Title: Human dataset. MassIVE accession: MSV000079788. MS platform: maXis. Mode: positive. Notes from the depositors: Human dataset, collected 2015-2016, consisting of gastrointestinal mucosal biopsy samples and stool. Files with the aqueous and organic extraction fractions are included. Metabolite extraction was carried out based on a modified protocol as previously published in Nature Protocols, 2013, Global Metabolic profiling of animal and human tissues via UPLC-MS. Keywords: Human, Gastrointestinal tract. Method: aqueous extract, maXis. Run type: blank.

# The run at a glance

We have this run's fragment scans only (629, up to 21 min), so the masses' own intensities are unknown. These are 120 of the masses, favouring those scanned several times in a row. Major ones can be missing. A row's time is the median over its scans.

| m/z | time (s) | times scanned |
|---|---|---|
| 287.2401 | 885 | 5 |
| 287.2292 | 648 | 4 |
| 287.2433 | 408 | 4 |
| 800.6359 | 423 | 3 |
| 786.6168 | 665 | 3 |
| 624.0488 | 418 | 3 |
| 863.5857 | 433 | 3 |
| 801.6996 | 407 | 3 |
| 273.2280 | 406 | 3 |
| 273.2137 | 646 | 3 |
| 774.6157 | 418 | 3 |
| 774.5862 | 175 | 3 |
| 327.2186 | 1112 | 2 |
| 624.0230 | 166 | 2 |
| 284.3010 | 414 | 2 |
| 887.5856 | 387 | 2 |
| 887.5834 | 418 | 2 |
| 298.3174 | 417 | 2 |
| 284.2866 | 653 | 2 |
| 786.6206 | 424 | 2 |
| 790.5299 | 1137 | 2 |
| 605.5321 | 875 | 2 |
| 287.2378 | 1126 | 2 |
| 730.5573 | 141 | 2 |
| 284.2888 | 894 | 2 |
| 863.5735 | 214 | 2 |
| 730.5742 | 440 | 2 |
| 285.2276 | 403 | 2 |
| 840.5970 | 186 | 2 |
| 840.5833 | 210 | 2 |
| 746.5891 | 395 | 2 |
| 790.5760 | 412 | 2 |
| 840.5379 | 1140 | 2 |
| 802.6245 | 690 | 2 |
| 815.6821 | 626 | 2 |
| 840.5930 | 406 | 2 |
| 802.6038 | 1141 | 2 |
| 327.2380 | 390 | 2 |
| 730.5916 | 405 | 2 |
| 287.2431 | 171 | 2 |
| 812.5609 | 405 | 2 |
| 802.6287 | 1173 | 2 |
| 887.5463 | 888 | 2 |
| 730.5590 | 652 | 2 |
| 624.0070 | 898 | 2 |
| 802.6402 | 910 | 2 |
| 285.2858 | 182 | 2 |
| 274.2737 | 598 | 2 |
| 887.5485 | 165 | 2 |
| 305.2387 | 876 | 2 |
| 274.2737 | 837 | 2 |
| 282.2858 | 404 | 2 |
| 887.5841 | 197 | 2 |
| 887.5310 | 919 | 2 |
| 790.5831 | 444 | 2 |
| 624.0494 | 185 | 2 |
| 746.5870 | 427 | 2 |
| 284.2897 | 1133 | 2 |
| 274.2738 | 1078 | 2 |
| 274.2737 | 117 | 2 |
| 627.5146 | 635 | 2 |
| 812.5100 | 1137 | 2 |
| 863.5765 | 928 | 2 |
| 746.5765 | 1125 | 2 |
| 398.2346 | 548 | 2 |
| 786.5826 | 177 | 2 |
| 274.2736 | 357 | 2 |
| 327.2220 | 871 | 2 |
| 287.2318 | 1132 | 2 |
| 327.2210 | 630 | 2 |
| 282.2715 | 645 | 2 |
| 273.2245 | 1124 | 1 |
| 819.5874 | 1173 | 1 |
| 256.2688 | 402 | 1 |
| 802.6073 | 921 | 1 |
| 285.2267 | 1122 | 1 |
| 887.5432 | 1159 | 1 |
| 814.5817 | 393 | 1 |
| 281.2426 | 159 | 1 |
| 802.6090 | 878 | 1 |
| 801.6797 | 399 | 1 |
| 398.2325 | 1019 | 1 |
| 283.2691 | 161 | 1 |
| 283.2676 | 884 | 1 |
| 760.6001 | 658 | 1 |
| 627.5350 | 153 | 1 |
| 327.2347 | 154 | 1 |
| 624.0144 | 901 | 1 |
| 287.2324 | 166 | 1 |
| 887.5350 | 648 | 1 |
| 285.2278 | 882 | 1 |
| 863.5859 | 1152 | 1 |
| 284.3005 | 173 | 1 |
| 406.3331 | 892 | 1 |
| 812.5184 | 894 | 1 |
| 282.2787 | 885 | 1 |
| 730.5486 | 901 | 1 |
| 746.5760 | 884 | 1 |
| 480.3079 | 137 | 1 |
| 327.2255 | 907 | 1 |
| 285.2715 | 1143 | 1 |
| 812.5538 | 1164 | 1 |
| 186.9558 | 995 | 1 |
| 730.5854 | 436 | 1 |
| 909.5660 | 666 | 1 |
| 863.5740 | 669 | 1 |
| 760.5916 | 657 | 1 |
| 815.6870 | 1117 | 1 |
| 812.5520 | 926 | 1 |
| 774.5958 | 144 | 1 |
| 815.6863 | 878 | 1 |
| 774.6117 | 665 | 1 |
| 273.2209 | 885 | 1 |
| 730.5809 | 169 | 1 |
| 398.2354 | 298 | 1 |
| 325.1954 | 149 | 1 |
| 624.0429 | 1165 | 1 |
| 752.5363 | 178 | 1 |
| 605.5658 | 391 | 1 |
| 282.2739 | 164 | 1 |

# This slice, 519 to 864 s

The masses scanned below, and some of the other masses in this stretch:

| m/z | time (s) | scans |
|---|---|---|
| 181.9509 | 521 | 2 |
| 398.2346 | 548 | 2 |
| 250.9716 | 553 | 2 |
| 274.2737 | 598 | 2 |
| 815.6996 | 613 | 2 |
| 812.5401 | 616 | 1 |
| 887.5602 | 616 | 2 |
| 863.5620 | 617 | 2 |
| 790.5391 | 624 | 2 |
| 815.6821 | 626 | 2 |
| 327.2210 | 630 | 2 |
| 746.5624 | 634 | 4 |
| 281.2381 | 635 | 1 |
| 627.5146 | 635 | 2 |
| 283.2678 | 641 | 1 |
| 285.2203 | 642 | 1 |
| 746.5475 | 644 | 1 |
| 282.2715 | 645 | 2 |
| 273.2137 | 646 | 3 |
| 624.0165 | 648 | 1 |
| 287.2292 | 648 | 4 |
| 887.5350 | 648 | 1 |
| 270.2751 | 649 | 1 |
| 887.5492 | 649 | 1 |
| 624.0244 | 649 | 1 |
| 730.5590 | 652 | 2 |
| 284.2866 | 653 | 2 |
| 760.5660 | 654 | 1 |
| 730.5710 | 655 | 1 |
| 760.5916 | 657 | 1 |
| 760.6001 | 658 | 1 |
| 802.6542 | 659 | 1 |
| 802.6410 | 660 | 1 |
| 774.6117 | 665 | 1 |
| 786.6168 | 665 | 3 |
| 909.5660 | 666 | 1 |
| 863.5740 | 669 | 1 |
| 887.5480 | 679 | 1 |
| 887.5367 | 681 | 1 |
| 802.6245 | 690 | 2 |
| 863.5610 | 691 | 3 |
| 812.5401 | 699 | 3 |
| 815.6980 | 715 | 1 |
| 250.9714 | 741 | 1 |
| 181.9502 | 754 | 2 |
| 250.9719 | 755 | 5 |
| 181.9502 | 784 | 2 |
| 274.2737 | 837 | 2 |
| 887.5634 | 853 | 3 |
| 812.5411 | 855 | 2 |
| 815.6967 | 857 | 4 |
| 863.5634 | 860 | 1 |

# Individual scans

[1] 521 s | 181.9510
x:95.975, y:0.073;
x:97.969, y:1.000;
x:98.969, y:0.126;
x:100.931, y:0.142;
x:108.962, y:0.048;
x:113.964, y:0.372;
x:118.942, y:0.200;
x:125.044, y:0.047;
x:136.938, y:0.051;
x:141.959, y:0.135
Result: Reads as inorganic or metal-containing ion.

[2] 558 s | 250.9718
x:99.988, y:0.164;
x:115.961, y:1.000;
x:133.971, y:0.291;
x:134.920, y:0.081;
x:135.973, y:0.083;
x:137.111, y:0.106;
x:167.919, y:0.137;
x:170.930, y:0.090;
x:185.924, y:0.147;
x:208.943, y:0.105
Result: Candidate ion formulas, none certain: C7H8ClN2O2S2+ 0.09.

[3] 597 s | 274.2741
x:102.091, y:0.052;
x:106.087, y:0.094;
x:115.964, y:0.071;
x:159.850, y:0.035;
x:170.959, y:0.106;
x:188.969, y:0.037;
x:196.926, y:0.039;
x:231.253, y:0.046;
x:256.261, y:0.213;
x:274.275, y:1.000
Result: Best ion formula, uncertain: C16H36NO2+.

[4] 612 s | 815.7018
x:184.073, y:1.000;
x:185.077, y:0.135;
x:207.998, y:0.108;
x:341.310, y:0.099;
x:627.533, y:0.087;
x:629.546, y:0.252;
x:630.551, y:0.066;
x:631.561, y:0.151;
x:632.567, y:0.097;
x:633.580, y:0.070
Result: [M+H]+ of SM 42:1;O2, C47H95N2O6P (rule-based lipid annotation). Only the total of carbons and double bonds is known.
Assigned peaks:
- 184.073 C5H15NO4P+

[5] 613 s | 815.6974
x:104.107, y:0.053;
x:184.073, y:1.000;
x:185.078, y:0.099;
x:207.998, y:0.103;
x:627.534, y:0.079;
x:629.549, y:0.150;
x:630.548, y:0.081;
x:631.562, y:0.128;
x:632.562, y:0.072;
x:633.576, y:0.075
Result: Fragments are those of a sphingomyelin. Mass fits SM 42:1;O2, C47H95N2O6P, as [M+H]+.
Assigned peaks:
- 184.073 C5H15NO4P+
- 104.107 C5H14NO+

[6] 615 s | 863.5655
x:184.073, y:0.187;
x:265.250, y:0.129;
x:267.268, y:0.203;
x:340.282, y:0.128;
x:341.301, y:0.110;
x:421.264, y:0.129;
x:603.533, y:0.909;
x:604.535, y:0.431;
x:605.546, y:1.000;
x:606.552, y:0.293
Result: Ion C45H84O13P+, likely [M+H]+ of C45H83O13P; structure open.
Assigned peaks:
- 605.546 C39H73O4+
- 603.533 C39H71O4+
- 341.301 C21H41O3+
- 267.268 C18H35O+
- 265.250 C18H33O+

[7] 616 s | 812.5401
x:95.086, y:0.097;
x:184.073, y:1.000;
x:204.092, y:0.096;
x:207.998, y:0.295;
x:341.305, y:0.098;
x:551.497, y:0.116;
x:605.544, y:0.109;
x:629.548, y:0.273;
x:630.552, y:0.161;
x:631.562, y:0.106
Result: Ion C44H79NO10P+, likely [M+H]+ of C44H78NO10P; structure open. Likely class: Glycerophospholipids.
Assigned peaks:
- 631.562 C41H75O4+
- 629.548 C41H73O4+
- 341.305 C21H41O3+
- 207.998 C5H7NO6P+
- 184.073 C5H15NO4P+
- 95.086 C7H11+

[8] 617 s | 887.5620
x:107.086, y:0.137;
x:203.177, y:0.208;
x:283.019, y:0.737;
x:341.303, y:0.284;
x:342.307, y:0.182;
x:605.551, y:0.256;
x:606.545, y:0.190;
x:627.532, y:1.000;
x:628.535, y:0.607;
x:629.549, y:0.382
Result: Likely the lipid PI 38:4 (C47H83O13P, [M+H]+).
Assigned peaks:
- 629.549 C41H73O4+
- 627.532 C41H71O4+
- 605.551 C39H73O4+
- 341.303 C21H41O3+
- 283.019 C8H12O9P+
- 107.086 C8H11+

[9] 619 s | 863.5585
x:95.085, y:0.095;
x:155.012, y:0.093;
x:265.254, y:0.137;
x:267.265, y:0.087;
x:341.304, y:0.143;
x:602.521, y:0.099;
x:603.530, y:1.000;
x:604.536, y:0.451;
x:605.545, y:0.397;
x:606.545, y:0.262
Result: Ion C45H84O13P+, likely [M+H]+ of C45H83O13P; structure open.
Assigned peaks:
- 603.530 C39H71O4+
- 341.304 C21H41O3+
- 265.254 C18H33O+
- 95.085 C7H11+

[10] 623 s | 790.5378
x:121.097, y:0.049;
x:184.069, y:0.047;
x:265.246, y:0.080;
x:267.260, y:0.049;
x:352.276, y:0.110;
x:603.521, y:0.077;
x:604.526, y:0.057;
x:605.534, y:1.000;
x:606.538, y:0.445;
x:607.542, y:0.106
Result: Best ion formula, uncertain: C45H77NO8P+. This spectrum alone may not be enough to confirm it.

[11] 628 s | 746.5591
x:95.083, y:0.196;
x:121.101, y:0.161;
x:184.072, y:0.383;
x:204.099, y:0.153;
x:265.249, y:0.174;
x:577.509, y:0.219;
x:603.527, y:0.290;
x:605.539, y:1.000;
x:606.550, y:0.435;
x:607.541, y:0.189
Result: Precursor loses C2H8NO4P to 605.539. Low-mass fragments fit 121.101 C9H13+.

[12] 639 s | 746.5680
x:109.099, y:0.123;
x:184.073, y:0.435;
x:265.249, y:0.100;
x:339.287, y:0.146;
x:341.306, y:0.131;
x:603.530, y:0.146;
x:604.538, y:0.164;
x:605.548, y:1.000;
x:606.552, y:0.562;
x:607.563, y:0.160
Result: Composition C41H81NO8P+; not identified further. Likely class: Glycerophospholipids.
Assigned peaks:
- 607.563 C39H75O4+
- 606.552 C35H77NO4P+
- 605.548 C39H73O4+
- 604.538 C35H75NO4P+
- 603.530 C39H71O4+
- 339.287 C21H39O3+
- 184.073 C5H15NO4P+

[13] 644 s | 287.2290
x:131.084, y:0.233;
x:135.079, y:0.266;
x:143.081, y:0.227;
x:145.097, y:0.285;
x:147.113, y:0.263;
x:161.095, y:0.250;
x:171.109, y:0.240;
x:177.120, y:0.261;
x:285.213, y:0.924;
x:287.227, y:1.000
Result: Not annotated.

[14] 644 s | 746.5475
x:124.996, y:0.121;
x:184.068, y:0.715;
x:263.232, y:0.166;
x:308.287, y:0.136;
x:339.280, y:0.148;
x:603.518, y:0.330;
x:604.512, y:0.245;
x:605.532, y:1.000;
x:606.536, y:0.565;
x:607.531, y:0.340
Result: Precursor loses C2H8NO4P to 605.532.

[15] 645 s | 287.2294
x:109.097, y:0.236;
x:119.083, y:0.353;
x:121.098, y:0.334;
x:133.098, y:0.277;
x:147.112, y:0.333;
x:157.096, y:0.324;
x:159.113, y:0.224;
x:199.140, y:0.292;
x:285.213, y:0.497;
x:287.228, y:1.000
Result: Not annotated.

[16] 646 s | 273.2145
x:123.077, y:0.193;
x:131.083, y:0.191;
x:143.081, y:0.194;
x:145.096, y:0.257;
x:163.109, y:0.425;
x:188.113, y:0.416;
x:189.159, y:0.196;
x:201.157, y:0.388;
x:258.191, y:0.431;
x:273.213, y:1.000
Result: Low-mass fragments fit 145.096 C6H13N2O2+.

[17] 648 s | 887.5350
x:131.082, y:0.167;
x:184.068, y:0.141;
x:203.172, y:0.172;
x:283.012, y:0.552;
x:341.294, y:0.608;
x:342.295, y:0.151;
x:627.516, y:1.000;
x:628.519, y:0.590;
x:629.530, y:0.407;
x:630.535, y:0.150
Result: No annotation.

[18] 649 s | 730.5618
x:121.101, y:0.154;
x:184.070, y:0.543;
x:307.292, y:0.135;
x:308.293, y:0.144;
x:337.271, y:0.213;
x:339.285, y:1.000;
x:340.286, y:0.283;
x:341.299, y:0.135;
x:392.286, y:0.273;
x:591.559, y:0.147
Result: Low-mass fragments fit 121.101 C9H13+.

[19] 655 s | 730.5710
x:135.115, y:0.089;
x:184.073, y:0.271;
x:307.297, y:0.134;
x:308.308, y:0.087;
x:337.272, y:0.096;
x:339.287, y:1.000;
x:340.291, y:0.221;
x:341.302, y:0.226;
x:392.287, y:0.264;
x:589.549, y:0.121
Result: Composition C41H81NO7P+; not identified further. Likely class: Glycerophospholipids.
Assigned peaks:
- 341.302 C21H41O3+
- 339.287 C21H39O3+
- 337.272 C21H37O3+
- 307.297 C21H39O+
- 184.073 C5H15NO4P+
- 135.115 C10H15+

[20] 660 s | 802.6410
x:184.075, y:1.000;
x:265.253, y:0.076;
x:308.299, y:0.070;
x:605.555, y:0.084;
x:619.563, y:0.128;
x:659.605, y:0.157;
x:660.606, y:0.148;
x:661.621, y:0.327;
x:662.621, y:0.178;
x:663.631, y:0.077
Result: Precursor loses C2H8NO4P to 661.621.

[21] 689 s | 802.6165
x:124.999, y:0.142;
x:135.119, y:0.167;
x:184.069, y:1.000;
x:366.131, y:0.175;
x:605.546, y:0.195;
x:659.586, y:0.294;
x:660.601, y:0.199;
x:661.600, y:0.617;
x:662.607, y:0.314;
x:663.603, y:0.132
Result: Precursor loses C2H8NO4P to 661.600.

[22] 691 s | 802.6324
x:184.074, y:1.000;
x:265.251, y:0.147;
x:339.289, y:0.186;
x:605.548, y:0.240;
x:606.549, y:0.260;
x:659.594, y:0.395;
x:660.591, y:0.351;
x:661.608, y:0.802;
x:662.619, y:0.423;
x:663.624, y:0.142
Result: Best ion formula, uncertain: C45H89NO8P+. Likely class: Glycerophospholipids.
Assigned peaks:
- 662.619 C39H85NO4P+
- 661.608 C43H81O4+
- 660.591 C42H78NO4+
- 659.594 C43H79O4+
- 605.548 C39H73O4+
- 339.289 C21H39O3+
- 265.251 C18H33O+
- 184.074 C5H15NO4P+

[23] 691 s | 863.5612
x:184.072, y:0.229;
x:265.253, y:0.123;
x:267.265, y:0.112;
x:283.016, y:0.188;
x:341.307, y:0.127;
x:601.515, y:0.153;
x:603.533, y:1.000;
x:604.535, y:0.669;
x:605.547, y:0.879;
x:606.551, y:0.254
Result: Ion C45H84O13P+, likely [M+H]+ of C45H83O13P; structure open. Likely class: Glycerophospholipids.
Assigned peaks:
- 605.547 C39H73O4+
- 603.533 C39H71O4+
- 601.515 C39H69O4+
- 283.016 C15H8O4P+
- 265.253 C18H33O+

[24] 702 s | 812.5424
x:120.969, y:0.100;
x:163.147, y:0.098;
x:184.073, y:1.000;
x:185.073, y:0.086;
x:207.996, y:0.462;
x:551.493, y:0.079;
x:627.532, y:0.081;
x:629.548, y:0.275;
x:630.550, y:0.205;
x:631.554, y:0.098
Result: Ion C44H79NO10P+, likely [M+H]+ of C44H78NO10P; structure open. Likely class: Glycerophospholipids.
Assigned peaks:
- 629.548 C41H73O4+
- 627.532 C41H71O4+
- 184.073 C5H15NO4P+
- 163.147 C12H19+
- 120.969 C2H2O4P+

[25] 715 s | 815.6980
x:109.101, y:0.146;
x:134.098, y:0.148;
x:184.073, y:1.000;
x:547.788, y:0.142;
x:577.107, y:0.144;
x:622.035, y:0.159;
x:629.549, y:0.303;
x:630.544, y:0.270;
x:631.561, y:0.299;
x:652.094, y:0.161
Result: SM 42:1;O2, C47H95N2O6P, [M+H]+; sphingomyelin by its class-specific fragments.
Assigned peaks:
- 184.073 C5H15NO4P+
- 109.101 C8H13+

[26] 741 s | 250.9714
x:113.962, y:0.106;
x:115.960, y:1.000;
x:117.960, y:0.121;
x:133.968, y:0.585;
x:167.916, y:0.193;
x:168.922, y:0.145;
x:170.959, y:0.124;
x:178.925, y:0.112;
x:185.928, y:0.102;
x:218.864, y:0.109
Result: Not annotated.

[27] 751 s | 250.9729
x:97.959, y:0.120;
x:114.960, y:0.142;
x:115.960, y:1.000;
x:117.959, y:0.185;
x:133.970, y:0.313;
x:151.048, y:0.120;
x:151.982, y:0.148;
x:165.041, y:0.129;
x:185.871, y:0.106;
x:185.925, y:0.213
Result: Unknown.

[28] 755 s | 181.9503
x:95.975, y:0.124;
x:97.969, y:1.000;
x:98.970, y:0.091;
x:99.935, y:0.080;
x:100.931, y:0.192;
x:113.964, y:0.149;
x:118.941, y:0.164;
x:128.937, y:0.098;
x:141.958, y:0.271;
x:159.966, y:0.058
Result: Reads as inorganic or metal-containing ion.

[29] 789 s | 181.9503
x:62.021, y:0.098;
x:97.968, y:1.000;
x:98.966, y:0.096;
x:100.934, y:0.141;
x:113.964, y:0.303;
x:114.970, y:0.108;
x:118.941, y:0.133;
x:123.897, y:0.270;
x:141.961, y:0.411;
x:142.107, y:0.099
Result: Reads as inorganic or metal-containing ion. A better scan would help confirm this.

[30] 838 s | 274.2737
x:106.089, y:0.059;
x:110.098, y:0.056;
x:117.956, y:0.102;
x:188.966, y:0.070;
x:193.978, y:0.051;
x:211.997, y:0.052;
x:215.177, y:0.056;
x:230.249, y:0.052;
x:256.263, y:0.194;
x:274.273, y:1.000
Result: Composition C16H36NO2+; not identified further.

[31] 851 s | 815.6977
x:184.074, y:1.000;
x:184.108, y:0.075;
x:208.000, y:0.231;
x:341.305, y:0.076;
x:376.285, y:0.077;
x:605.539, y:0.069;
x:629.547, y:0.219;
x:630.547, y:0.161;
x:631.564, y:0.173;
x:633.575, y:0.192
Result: Fragments are those of a sphingomyelin. Mass fits SM 42:1;O2, C47H95N2O6P, as [M+H]+.
Assigned peaks:
- 605.539 C34H74N2O4P+
- 376.285 C23H38NO3+
- 208.000 C5H7NO6P+
- 184.108 C6H19NO3P+

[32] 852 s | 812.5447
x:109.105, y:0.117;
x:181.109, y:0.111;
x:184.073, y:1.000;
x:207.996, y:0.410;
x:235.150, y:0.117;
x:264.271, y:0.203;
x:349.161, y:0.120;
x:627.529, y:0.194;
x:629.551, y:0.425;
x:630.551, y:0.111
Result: Tentatively the lipid PS 38:4 (C44H78NO10P, [M+H]+). A better scan would help confirm this.
Assigned peaks:
- 629.551 C41H73O4+
- 184.073 C5H15NO4P+

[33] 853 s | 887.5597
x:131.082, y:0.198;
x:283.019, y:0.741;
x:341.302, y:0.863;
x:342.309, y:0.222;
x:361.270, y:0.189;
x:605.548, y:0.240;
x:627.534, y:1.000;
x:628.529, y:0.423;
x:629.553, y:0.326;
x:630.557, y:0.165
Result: Likely the lipid PI 38:4 (C47H83O13P, [M+H]+).
Assigned peaks:
- 629.553 C41H73O4+
- 627.534 C41H71O4+
- 605.548 C39H73O4+
- 361.270 C23H37O3+
- 341.302 C21H41O3+
- 283.019 C8H12O9P+

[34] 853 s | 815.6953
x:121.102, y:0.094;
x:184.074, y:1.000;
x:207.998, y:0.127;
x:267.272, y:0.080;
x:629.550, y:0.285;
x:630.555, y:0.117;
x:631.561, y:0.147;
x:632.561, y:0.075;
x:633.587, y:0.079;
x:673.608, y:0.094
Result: Level 3: SM 42:1;O2 | C47H95N2O6P | [M+H]+.
Assigned peaks:
- 121.102 C9H13+

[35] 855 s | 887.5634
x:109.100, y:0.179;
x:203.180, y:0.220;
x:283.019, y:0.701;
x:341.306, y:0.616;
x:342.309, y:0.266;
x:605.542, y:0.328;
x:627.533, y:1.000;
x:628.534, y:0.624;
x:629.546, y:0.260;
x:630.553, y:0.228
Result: Ion C47H84O13P+, likely [M+H]+ of C47H83O13P; structure open.
Assigned peaks:
- 627.533 C41H71O4+
- 341.306 C21H41O3+
- 283.019 C8H12O9P+
- 203.180 C15H23+
- 109.100 C8H13+

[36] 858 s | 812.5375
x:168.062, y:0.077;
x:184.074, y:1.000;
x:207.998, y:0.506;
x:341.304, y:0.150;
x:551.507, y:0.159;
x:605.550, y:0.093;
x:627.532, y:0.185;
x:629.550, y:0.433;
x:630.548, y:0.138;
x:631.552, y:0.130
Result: Likely the lipid PS 38:4 (C44H78NO10P, [M+H]+).
Assigned peaks:
- 629.550 C41H73O4+
- 627.532 C41H71O4+
- 605.550 C39H73O4+
- 341.304 C21H41O3+
- 207.998 C5H7NO6P+

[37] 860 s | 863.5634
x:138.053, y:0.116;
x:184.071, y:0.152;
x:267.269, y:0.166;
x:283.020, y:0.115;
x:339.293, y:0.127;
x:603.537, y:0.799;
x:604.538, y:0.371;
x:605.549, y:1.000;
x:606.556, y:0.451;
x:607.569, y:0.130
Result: Ion C45H84O13P+, likely [M+H]+ of C45H83O13P; structure open. Likely class: Glycerophospholipids.
Assigned peaks:
- 607.569 C39H75O4+
- 605.549 C39H73O4+
- 603.537 C39H71O4+
- 267.269 C18H35O+

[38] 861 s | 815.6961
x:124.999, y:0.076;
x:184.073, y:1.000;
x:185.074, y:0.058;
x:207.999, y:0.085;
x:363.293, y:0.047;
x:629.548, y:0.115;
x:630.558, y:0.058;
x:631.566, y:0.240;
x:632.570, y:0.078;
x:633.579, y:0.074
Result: SM 42:1;O2, C47H95N2O6P, [M+H]+; sphingomyelin by its class-specific fragments. Sum composition; the individual chains are not resolved.
Assigned peaks:
- 630.558 C37H77NO4P+
- 207.999 C5H7NO6P+
- 184.073 C5H15NO4P+

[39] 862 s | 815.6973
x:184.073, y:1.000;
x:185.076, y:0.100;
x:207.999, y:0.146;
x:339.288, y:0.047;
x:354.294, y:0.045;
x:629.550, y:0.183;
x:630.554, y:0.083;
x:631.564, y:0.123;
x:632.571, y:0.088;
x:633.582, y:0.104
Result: Level 3: SM 42:1;O2 | C47H95N2O6P | [M+H]+.
Assigned peaks:
- 632.571 C37H79NO4P+
- 339.288 C21H39O3+
- 207.999 C5H7NO6P+
- 184.073 C5H15NO4P+

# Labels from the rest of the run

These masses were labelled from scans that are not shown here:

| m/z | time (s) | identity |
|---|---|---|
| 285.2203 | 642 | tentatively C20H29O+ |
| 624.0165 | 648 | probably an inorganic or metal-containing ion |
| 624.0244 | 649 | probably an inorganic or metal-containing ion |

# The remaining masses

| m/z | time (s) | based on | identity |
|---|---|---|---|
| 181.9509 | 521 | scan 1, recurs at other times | probably an inorganic or metal-containing ion (perhaps background, or a peak's tail) |
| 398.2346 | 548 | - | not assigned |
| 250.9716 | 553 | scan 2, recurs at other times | not assigned (perhaps background, or a peak's tail) |
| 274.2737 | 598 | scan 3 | tentatively C16H36NO2+ |
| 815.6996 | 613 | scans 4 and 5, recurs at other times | SM 42:1;O2, C47H95N2O6P [M+H]+ (perhaps background, or a peak's tail) |
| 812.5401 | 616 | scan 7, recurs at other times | probably C44H78NO10P [M+H]+ (perhaps background, or a peak's tail) |
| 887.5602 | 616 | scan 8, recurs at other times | likely PI 38:4, C47H83O13P [M+H]+ (perhaps background, or a peak's tail) |
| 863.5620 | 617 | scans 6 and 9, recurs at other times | probably C45H83O13P [M+H]+ (perhaps background, or a peak's tail) |
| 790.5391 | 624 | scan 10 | tentatively C45H77NO8P+ |
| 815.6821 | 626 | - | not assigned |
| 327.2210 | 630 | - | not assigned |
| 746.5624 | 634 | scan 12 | C41H81NO8P+ |
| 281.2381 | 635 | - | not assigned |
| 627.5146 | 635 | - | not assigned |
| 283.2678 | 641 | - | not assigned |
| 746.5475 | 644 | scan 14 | not assigned |
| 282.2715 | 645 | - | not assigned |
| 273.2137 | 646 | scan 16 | not assigned |
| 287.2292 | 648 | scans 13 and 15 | not assigned |
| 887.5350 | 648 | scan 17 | not assigned |
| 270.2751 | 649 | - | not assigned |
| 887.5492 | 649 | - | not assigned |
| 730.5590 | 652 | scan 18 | not assigned |
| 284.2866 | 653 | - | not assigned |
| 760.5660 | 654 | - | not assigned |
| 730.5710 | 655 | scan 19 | C41H81NO7P+ |
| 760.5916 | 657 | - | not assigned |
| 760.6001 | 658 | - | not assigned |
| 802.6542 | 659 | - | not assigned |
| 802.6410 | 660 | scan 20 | not assigned |
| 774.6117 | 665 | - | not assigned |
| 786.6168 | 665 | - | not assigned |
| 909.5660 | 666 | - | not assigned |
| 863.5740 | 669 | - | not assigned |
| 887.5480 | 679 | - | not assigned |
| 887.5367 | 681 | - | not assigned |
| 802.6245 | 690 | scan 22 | tentatively C45H89NO8P+ |
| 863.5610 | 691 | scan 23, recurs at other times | probably C45H83O13P [M+H]+ (perhaps background, or a peak's tail) |
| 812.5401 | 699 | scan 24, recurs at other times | probably C44H78NO10P [M+H]+ (perhaps background, or a peak's tail) |
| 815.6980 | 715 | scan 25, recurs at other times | SM 42:1;O2, C47H95N2O6P [M+H]+ (perhaps background, or a peak's tail) |
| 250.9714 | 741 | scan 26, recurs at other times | not assigned (perhaps background, or a peak's tail) |
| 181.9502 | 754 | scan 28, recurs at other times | probably an inorganic or metal-containing ion (perhaps background, or a peak's tail) |
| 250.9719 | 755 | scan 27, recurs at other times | not assigned (perhaps background, or a peak's tail) |
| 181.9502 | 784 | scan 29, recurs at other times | probably an inorganic or metal-containing ion (perhaps background, or a peak's tail) |
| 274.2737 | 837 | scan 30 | probably C16H36NO2+ |
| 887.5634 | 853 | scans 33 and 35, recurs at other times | likely PI 38:4, C47H83O13P [M+H]+ (perhaps background, or a peak's tail) |
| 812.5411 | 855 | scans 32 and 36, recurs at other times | likely PS 38:4, C44H78NO10P [M+H]+ (perhaps background, or a peak's tail) |
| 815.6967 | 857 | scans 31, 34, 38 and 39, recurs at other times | SM 42:1;O2, C47H95N2O6P [M+H]+ (perhaps background, or a peak's tail) |
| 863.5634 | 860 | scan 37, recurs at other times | probably C45H83O13P [M+H]+ (perhaps background, or a peak's tail) |